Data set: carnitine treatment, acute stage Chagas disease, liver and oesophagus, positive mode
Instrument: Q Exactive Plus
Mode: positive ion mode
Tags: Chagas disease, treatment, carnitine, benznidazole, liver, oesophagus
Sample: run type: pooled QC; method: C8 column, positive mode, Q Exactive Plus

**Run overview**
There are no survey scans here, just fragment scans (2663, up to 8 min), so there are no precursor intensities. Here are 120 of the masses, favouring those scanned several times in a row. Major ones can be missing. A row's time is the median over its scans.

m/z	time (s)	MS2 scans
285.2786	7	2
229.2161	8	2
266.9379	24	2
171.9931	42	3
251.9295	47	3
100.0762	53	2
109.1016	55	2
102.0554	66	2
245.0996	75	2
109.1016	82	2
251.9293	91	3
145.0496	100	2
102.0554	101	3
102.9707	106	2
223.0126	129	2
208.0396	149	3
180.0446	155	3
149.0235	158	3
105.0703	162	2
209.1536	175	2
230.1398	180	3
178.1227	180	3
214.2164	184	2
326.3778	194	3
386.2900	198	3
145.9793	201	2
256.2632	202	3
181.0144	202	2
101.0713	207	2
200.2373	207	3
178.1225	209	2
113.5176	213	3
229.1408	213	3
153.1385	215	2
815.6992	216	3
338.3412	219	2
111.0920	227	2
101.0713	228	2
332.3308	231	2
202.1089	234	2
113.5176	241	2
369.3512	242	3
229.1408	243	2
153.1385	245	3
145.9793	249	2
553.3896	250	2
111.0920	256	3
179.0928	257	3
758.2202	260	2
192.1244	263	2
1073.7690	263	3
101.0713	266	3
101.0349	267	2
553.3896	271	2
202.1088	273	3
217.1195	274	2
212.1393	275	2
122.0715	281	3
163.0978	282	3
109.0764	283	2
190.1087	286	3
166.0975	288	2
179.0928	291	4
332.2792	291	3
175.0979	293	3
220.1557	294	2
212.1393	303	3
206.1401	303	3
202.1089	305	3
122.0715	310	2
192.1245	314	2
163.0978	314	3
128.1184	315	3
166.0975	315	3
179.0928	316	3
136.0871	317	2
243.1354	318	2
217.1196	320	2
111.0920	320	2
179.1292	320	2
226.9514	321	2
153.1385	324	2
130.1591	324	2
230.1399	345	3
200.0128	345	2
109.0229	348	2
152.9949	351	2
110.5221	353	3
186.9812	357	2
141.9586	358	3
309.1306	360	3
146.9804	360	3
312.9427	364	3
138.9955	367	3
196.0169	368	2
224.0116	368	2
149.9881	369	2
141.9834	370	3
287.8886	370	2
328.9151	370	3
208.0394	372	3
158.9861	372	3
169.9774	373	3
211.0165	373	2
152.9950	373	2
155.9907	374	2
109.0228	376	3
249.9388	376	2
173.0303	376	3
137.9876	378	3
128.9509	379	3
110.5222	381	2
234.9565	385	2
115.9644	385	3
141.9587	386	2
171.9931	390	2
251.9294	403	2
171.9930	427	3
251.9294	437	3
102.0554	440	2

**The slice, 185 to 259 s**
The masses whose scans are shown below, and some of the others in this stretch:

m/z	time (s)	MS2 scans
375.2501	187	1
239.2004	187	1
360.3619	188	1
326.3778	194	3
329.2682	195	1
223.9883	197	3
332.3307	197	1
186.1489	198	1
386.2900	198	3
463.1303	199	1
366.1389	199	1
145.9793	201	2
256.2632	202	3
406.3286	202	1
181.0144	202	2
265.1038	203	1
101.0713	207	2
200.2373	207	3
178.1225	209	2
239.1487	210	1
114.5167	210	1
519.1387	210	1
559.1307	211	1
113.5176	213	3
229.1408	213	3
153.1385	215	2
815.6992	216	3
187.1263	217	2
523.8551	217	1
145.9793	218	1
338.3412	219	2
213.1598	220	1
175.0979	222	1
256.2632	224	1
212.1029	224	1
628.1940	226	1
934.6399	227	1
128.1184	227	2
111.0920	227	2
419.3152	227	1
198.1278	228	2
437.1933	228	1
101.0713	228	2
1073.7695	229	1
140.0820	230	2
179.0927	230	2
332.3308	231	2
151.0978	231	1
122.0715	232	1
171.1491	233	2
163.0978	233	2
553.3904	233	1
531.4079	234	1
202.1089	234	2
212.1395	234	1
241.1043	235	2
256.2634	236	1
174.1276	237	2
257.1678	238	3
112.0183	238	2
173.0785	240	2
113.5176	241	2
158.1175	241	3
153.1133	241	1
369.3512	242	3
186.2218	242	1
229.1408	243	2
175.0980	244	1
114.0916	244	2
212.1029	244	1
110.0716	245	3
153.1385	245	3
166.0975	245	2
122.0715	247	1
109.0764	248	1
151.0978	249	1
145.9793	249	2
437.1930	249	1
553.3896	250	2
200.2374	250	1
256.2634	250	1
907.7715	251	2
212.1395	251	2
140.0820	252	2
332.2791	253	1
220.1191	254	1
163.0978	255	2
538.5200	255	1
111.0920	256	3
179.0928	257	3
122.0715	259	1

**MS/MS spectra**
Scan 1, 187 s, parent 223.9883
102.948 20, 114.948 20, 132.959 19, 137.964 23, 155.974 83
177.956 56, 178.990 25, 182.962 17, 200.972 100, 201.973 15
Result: Likely inorganic or metal-containing ion. Confidence 0.80.

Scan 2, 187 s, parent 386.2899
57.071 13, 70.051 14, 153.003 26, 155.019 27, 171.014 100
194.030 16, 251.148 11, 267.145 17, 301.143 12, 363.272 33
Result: Tentative composition C21H40NO5+. This ion alone may not settle the call. Some main peaks are unassigned, so the spectrum may be mixed.

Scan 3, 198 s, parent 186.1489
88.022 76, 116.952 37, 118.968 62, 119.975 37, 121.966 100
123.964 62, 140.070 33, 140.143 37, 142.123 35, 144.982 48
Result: Likely formula C10H19NO2 ([M+H]+, ion C10H20NO2+). Some main peaks are unassigned, so the spectrum may be mixed.

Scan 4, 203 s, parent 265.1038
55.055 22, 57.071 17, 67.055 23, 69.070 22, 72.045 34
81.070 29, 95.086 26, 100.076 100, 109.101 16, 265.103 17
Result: Candidate ion formulas, none certain: C10H21N2O2S2+ 0.44; C9H17N2O7+ 0.15. By mass alone: 109.101 C8H13+, 100.076 C5H10NO+, 95.086 C7H11+, 81.070 C6H9+, 72.045 C3H6NO+, 69.070 C5H9+, 67.055 C5H7+, 57.071 C4H9+, 55.055 C4H7+.

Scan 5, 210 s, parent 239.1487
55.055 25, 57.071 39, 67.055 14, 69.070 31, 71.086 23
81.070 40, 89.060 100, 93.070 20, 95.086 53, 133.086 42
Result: Tentative composition C10H23O6+. Confidence 0.83.
Peaks: 55.055: C4H7+; 57.071: C4H9+; 67.055: C5H7+; 69.070: C5H9+; 71.086: C5H11+; 81.070: C6H9+; 89.060: C4H9O2+; 93.070: C7H9+; 95.086: C7H11+; 133.086: C6H13O3+

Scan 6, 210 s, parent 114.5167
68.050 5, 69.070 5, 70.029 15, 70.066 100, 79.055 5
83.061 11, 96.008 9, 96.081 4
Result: Not annotated.

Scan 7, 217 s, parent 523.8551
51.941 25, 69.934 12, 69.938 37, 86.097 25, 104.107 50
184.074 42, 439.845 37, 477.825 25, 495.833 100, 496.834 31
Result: Likely inorganic or metal-containing ion. Confidence 0.65.

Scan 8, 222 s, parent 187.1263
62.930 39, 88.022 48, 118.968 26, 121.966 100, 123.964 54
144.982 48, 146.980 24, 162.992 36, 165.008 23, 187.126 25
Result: Tentative composition C9H19N2S+. The call may need more than this one scan. Some main peaks are unassigned, so the spectrum may be mixed.

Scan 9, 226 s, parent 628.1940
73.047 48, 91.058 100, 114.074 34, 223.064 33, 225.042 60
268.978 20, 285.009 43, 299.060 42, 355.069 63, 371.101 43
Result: Likely siloxane background ion. Confidence 0.95.

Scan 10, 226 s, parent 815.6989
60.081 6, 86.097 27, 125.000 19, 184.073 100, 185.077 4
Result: [M+H]+ of SM 42:1;O2, C47H95N2O6P (rule-based lipid annotation).
Peaks: 60.081: C3H10N+; 86.097: C5H12N+; 125.000: C2H6O4P+; 184.073: C5H15NO4P+

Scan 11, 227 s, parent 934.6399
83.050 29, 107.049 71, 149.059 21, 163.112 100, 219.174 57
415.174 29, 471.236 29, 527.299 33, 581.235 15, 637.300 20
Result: Likely CC(C)(C)c1cc(CCC(=O)OCC(CO)(COC(=O)CCc2cc(C(C)(C)C)c(O)c(C(C)(C)C)c2)COC(=O)CCc2cc(C(C)(C)C)c(O)c(C(C)(C)C)c2)cc(C(C)(C)C)c1O (C56H84O10, [M+NH4]+). Confidence 0.75.
Peaks: 83.050: C5H7O+; 107.049: C7H7O+ hydroxybenzyl; 149.059: C9H9O2+; 163.112: C11H15O+; 219.174: C15H23O+ (*Cc1cc(C(C)(C)C)c(O)c(C(C)(C)C)c1); 415.174: C23H27O7+; 471.236: C27H35O7+; 527.299: C31H43O7+; 637.300: C36H45O10+
Candidates for C56H84O10 [M+NH4]+, with the chance of each: 75% CC(C)(C)c1cc(CCC(=O)OCC(CO)(COC(=O)CCc2cc(C(C)(C)C)c(O)c(C(C)(C)C)c2)COC(=O)CCc2cc(C(C)(C)C)c(O)c(C(C)(C)C)c2)cc(C(C)(C)C)c1O; 25% none of these

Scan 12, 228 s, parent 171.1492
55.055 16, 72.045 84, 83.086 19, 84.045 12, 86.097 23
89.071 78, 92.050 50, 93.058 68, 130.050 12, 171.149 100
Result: Likely formula C9H18N2O ([M+H]+, ion C9H19N2O+). Confidence 0.90.
Peaks: 55.055: C4H7+; 72.045: C3H6NO+; 83.086: C6H11+; 84.045: C4H6NO+; 86.097: C5H12N+; 89.071: C3H9N2O+; 92.050: C6H6N+; 93.058: C6H7N+•; 171.149: C9H19N2O+ (precursor)
Candidates for C9H18N2O [M+H]+, with the chance of each: 36% 3-Cyclohexyl-1,1-dimethylurea, CN(C)C(=O)NC1CCCCC1; 64% none of these

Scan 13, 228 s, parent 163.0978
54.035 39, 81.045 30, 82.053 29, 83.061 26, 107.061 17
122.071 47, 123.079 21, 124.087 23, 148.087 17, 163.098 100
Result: Ion formula C8H11N4+; adduct and structure open. Confidence 1.00.
Peaks: 54.035: C3H4N+; 81.045: C4H5N2+; 83.061: C4H7N2+; 107.061: C6H7N2+; 122.071: C6H8N3+; 123.079: C6H9N3+•; 124.087: C6H10N3+; 163.098: C8H11N4+ (precursor)

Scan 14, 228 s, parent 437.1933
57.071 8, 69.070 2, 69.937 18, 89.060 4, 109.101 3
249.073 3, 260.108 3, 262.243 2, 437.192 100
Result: Tentative composition C24H30NaO6+.

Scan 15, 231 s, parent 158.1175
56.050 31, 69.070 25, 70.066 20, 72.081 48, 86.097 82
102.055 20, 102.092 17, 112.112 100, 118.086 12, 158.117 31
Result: Likely formula C8H15NO2 ([M+H]+, ion C8H16NO2+). Confidence 0.85.
Peaks: 56.050: C3H6N+; 69.070: C5H9+; 70.066: C4H8N+; 72.081: C4H10N+; 86.097: C5H12N+; 102.055: C4H8NO2+; 102.092: C5H12NO+; 112.112: C7H14N+; 118.086: C5H12NO2+; 158.117: C8H16NO2+ (precursor)
Candidates for C8H15NO2 [M+H]+, with the chance of each: 13% 2-(ethenylamino)-4-methylpentanoic acid, C=CNC(CC(C)C)C(=O)O; 4% 2-methyl-4-(2-methylpropyl)-1,3-oxazolidin-5-one, CC(C)CC1NC(C)OC1=O; 83% none of these

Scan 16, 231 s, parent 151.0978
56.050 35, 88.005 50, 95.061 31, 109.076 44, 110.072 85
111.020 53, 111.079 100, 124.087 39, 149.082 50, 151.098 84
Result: Ion formula C7H11N4+; adduct and structure open. Confidence 0.91.
Peaks: 56.050: C3H6N+; 95.061: C5H7N2+; 109.076: C6H9N2+; 110.072: C5H8N3+; 124.087: C6H10N3+; 151.098: C7H11N4+ (precursor)

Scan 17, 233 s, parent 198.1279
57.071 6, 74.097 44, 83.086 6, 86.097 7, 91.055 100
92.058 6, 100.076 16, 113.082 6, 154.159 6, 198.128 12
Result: Ion formula C14H16N+; adduct and structure open. Confidence 1.00.
Peaks: 57.071: C4H9+; 83.086: C6H11+; 91.055: C7H7+; 198.128: C14H16N+ (precursor)

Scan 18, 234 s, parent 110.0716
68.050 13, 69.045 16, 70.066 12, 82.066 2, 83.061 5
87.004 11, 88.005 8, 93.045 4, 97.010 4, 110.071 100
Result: Ion formula C5H8N3+; adduct and structure open. Confidence 1.00.
Peaks: 68.050: C4H6N+; 69.045: C3H5N2+; 70.066: C4H8N+; 83.061: C4H7N2+; 93.045: C5H5N2+; 110.071: C5H8N3+ (precursor)

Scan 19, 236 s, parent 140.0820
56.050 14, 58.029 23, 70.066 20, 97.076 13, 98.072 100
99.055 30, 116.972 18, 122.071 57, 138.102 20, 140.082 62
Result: Ion formula C6H10N3O+; adduct and structure open. Confidence 0.99.
Peaks: 56.050: C3H6N+; 58.029: C2H4NO+; 70.066: C4H8N+; 97.076: C5H9N2+; 98.072: C4H8N3+; 99.055: C4H7N2O+; 122.071: C6H8N3+; 140.082: C6H10N3O+ (precursor)

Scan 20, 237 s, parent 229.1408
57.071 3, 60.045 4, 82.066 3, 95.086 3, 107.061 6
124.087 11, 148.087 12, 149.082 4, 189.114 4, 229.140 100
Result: Likely formula C10H22O4 ([M+Na]+, ion C10H22NaO4+). Confidence 0.90. Class: Organooxygen compounds. This ion alone may not settle the call.
Peaks: 57.071: C4H9+; 95.086: C7H11+; 149.082: C6H13O4+; 229.140: C10H22NaO4+ (precursor)

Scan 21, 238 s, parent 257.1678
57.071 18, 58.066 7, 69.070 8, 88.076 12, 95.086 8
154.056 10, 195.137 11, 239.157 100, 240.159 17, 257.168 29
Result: Formula C13H24N2OS ([M+H]+), rings plus double bonds: 3. No structure assigned.
Peaks: 57.071: C4H9+; 58.066: C3H8N+; 69.070: C5H9+; 88.076: C4H10NO+; 95.086: C7H11+; 239.157: C13H23N2S+; 257.168: C13H25N2OS+ (precursor)

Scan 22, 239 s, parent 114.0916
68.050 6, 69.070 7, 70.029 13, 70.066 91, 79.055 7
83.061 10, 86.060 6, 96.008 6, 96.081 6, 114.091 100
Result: Likely formula C6H11NO ([M+H]+, ion C6H12NO+). Confidence 0.75.
Peaks: 68.050: C4H6N+; 69.070: C5H9+; 70.029: C3H4NO+; 70.066: C4H8N+; 79.055: C6H7+; 86.060: C4H8NO+; 96.081: C6H10N+; 114.091: C6H12NO+ (precursor)

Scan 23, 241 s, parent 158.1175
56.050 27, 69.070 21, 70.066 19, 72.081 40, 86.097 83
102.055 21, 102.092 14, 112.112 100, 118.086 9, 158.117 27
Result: Likely formula C8H15NO2 ([M+H]+, ion C8H16NO2+). Confidence 0.85.
Peaks: 56.050: C3H6N+; 69.070: C5H9+; 70.066: C4H8N+; 72.081: C4H10N+; 86.097: C5H12N+; 102.055: C4H8NO2+; 102.092: C5H12NO+; 112.112: C7H14N+; 118.086: C5H12NO2+; 158.117: C8H16NO2+ (precursor)
Candidates for C8H15NO2 [M+H]+, with the chance of each: 13% 2-(ethenylamino)-4-methylpentanoic acid, C=CNC(CC(C)C)C(=O)O; 4% 2-methyl-4-(2-methylpropyl)-1,3-oxazolidin-5-one, CC(C)CC1NC(C)OC1=O; 83% none of these

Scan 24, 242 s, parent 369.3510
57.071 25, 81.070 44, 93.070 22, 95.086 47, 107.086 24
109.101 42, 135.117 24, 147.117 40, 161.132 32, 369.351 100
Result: Ion formula C27H45+; adduct and structure open. Confidence 1.00. Class: Steroids and steroid derivatives.
Peaks: 57.071: C4H9+; 81.070: C6H9+; 93.070: C7H9+; 95.086: C7H11+; 107.086: C8H11+; 109.101: C8H13+; 135.117: C10H15+; 147.117: C11H15+; 161.132: C12H17+; 369.351: C27H45+ (precursor)
Candidates, with the chance of each: 18% Cholestan-3-One, CC(C)CCCC(C)C1CCC2C3CCC4CC(=O)CCC4(C)C3CCC12C as [M+H-H2O]+; 7% 5-beta-cholestan-3-beta,6-beta-diol, CC(C)CCCC(C)C1CCC2C3CC(O)C4CC(O)CCC4(C)C3CCC12C as [M+H-2H2O]+; 6% 5beta-cholestane-3alpha,7alpha-diol, CC(C)CCCC(C)C1CCC2C3C(O)CC4CC(O)CCC4(C)C3CCC12C as [M+H-2H2O]+; 6% 5alpha-Hydroxycholesterol, CC(C)CCCC(C)C1CCC2C3CCC4(O)CC(O)CCC4(C)C3CCC12C as [M+H-2H2O]+; 5% CC(C)CCCC(C)C1CCC2C3CCC4CC(O)CC(O)C4(C)C3CCC12C as [M+H-2H2O]+; 58% none of these

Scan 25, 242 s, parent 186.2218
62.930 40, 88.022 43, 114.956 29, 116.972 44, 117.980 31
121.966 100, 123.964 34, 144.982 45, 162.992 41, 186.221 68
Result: Tentative composition C12H28N+. Possibly formed in the source. Some main peaks are unassigned, so the spectrum may be mixed.

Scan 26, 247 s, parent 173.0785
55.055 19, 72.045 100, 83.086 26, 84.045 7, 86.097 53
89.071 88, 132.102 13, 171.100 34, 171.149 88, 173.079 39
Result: No confident match or formula.

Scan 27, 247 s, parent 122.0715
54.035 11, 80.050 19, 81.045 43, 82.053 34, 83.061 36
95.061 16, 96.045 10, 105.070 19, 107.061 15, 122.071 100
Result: Ion formula C6H8N3+; adduct and structure open. Confidence 0.99.
Peaks: 54.035: C3H4N+; 80.050: C5H6N+; 81.045: C4H5N2+; 83.061: C4H7N2+; 95.061: C5H7N2+; 122.071: C6H8N3+ (precursor)

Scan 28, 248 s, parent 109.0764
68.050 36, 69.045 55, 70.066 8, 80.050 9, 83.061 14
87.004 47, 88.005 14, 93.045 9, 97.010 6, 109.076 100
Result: Ion formula C6H9N2+; adduct and structure open. Confidence 0.90.
Peaks: 68.050: C4H6N+; 69.045: C3H5N2+; 70.066: C4H8N+; 80.050: C5H6N+; 83.061: C4H7N2+; 93.045: C5H5N2+; 109.076: C6H9N2+ (precursor)

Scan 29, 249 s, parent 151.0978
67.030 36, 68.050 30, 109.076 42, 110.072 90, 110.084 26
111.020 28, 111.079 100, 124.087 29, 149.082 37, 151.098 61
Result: Ion formula C7H11N4+; adduct and structure open. Confidence 0.96.
Peaks: 67.030: C3H3N2+; 68.050: C4H6N+; 109.076: C6H9N2+; 110.072: C5H8N3+; 124.087: C6H10N3+; 151.098: C7H11N4+ (precursor)

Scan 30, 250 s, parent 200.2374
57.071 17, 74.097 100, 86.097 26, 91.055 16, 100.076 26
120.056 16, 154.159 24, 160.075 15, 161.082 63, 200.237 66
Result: Tentative composition C13H30N+.

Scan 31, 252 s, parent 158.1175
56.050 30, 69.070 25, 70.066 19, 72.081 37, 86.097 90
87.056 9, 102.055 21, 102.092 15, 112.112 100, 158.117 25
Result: Likely formula C8H15NO2 ([M+H]+, ion C8H16NO2+). Confidence 0.85.
Peaks: 56.050: C3H6N+; 69.070: C5H9+; 70.066: C4H8N+; 72.081: C4H10N+; 86.097: C5H12N+; 102.055: C4H8NO2+; 102.092: C5H12NO+; 112.112: C7H14N+; 158.117: C8H16NO2+ (precursor)
Candidates for C8H15NO2 [M+H]+, with the chance of each: 13% 2-(ethenylamino)-4-methylpentanoic acid, C=CNC(CC(C)C)C(=O)O; 4% 2-methyl-4-(2-methylpropyl)-1,3-oxazolidin-5-one, CC(C)CC1NC(C)OC1=O; 83% none of these

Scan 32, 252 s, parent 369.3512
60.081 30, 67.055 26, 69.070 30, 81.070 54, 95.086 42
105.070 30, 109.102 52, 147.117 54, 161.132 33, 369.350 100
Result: Ion formula C27H45+; adduct and structure open. Confidence 1.00. Class: Steroids and steroid derivatives.
Peaks: 67.055: C5H7+; 69.070: C5H9+; 81.070: C6H9+; 95.086: C7H11+; 105.070: C8H9+; 109.102: C8H13+; 147.117: C11H15+; 161.132: C12H17+; 369.350: C27H45+ (precursor)
Candidates, with the chance of each: 18% Cholestan-3-One, CC(C)CCCC(C)C1CCC2C3CCC4CC(=O)CCC4(C)C3CCC12C as [M+H-H2O]+; 7% 5-beta-cholestan-3-beta,6-beta-diol, CC(C)CCCC(C)C1CCC2C3CC(O)C4CC(O)CCC4(C)C3CCC12C as [M+H-2H2O]+; 6% 5beta-cholestane-3alpha,7alpha-diol, CC(C)CCCC(C)C1CCC2C3C(O)CC4CC(O)CCC4(C)C3CCC12C as [M+H-2H2O]+; 6% 5alpha-Hydroxycholesterol, CC(C)CCCC(C)C1CCC2C3CCC4(O)CC(O)CCC4(C)C3CCC12C as [M+H-2H2O]+; 5% CC(C)CCCC(C)C1CCC2C3CCC4CC(O)CC(O)C4(C)C3CCC12C as [M+H-2H2O]+; 58% none of these

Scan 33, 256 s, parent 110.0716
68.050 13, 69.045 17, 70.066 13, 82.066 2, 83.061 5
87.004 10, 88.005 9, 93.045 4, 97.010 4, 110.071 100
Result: Ion formula C5H8N3+; adduct and structure open. Confidence 1.00.
Peaks: 68.050: C4H6N+; 69.045: C3H5N2+; 70.066: C4H8N+; 83.061: C4H7N2+; 93.045: C5H5N2+; 110.071: C5H8N3+ (precursor)

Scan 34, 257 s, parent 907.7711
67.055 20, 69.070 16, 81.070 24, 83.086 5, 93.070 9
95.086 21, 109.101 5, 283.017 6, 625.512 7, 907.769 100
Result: Tentative composition C57H104NaO6+.
Peaks: 67.055: C5H7+; 69.070: C5H9+; 81.070: C6H9+; 83.086: C6H11+; 93.070: C7H9+; 95.086: C7H11+; 109.101: C8H13+; 907.769: C57H104NaO6+ (precursor)

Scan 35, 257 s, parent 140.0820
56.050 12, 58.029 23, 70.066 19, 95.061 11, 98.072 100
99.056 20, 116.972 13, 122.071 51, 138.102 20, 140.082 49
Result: Ion formula C6H10N3O+; adduct and structure open. Confidence 0.99.
Peaks: 56.050: C3H6N+; 58.029: C2H4NO+; 70.066: C4H8N+; 95.061: C5H7N2+; 98.072: C4H8N3+; 99.056: C4H7N2O+; 122.071: C6H8N3+; 140.082: C6H10N3O+ (precursor)

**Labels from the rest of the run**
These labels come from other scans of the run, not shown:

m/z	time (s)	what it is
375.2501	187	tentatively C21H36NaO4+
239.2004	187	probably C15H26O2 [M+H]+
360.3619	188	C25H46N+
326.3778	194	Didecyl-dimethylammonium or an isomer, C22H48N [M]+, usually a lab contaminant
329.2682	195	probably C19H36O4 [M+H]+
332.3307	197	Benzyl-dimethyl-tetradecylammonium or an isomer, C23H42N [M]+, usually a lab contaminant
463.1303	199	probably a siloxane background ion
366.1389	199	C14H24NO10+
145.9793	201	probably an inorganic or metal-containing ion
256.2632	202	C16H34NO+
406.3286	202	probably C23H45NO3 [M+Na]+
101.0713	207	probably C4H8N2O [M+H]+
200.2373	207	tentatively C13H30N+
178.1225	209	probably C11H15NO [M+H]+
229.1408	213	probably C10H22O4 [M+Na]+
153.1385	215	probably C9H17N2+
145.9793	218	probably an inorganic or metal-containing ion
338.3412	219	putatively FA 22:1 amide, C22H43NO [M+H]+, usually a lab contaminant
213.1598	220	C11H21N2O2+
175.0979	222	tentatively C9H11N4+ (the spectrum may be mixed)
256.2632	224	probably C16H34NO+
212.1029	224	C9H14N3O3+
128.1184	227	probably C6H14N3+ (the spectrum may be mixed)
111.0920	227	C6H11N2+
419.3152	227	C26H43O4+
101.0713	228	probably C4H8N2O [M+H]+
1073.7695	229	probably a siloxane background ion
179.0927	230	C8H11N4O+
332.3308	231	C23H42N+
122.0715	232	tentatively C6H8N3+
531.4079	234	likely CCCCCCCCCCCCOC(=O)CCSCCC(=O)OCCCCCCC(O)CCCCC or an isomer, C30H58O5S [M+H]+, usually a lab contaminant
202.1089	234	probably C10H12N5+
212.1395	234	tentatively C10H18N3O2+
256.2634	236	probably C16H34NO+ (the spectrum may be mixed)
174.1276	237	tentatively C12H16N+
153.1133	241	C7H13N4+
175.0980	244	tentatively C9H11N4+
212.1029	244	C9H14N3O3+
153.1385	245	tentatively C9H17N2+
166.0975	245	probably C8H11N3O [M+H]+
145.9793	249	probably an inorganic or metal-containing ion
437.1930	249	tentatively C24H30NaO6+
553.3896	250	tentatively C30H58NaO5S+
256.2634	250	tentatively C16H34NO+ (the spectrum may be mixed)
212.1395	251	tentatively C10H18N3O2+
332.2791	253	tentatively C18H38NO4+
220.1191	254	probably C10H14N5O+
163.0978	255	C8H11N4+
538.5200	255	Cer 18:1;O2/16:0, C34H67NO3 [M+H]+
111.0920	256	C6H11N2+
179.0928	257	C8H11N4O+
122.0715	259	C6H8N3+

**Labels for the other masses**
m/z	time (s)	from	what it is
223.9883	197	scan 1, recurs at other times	probably an inorganic or metal-containing ion (perhaps background, or a peak's tail)
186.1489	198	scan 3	probably C10H19NO2 [M+H]+ (the spectrum may be mixed)
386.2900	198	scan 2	tentatively C21H40NO5+ (the spectrum may be mixed)
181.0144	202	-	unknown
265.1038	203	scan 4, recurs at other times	unknown (perhaps background, or a peak's tail)
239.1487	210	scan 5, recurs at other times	tentatively C10H23O6+ (perhaps background, or a peak's tail)
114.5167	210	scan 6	unknown
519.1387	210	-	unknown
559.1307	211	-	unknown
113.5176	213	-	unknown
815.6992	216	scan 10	SM 42:1;O2, C47H95N2O6P [M+H]+
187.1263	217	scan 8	tentatively C9H19N2S+ (the spectrum may be mixed)
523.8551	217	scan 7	probably an inorganic or metal-containing ion
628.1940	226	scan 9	probably a siloxane background ion
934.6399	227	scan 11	likely CC(C)(C)c1cc(CCC(=O)OCC(CO)(COC(=O)CCc2cc(C(C)(C)C)c(O)c(C(C)(C)C)c2)COC(=O)CCc2cc(C(C)(C)C)c(O)c(C(C)(C)C)c2)cc(C(C)(C)C)c1O, C56H84O10 [M+NH4]+, usually a lab contaminant
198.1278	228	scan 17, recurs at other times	C14H16N+ (perhaps background, or a peak's tail)
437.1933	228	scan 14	tentatively C24H30NaO6+
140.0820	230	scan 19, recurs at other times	C6H10N3O+ (perhaps background, or a peak's tail)
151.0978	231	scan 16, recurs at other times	C7H11N4+ (perhaps background, or a peak's tail)
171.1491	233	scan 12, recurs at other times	probably C9H18N2O [M+H]+ (perhaps background, or a peak's tail)
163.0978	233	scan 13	C8H11N4+
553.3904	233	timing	probably [M+Na]+ of the molecule that gives 531.4079 (likely CCCCCCCCCCCCOC(=O)CCSCCC(=O)OCCCCCCC(O)CCCCC or an isomer), usually a lab contaminant
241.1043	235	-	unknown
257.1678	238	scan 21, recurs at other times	probably C13H24N2OS [M+H]+ (perhaps background, or a peak's tail)
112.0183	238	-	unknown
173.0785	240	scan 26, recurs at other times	unknown (perhaps background, or a peak's tail)
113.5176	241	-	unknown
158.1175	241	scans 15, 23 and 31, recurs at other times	probably C8H15NO2 [M+H]+ (perhaps background, or a peak's tail)
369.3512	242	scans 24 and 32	C27H45+
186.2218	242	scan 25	tentatively C12H28N+ (the spectrum may be mixed)
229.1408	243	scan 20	probably C10H22O4 [M+Na]+
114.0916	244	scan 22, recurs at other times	probably C6H11NO [M+H]+ (perhaps background, or a peak's tail)
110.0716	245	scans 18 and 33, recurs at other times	C5H8N3+ (perhaps background, or a peak's tail)
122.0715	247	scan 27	C6H8N3+
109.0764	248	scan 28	C6H9N2+
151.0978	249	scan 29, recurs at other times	C7H11N4+ (perhaps background, or a peak's tail)
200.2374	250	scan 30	tentatively C13H30N+
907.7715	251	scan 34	tentatively C57H104NaO6+
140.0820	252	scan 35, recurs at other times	C6H10N3O+ (perhaps background, or a peak's tail)

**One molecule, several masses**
- At 234 s, 2 masses probably come from one molecule, likely CCCCCCCCCCCCOC(=O)CCSCCC(=O)OCCCCCCC(O)CCCCC or an isomer (C30H58O5S), usually a lab contaminant: 531.4079 [M+H]+ and 553.3904 [M+Na]+.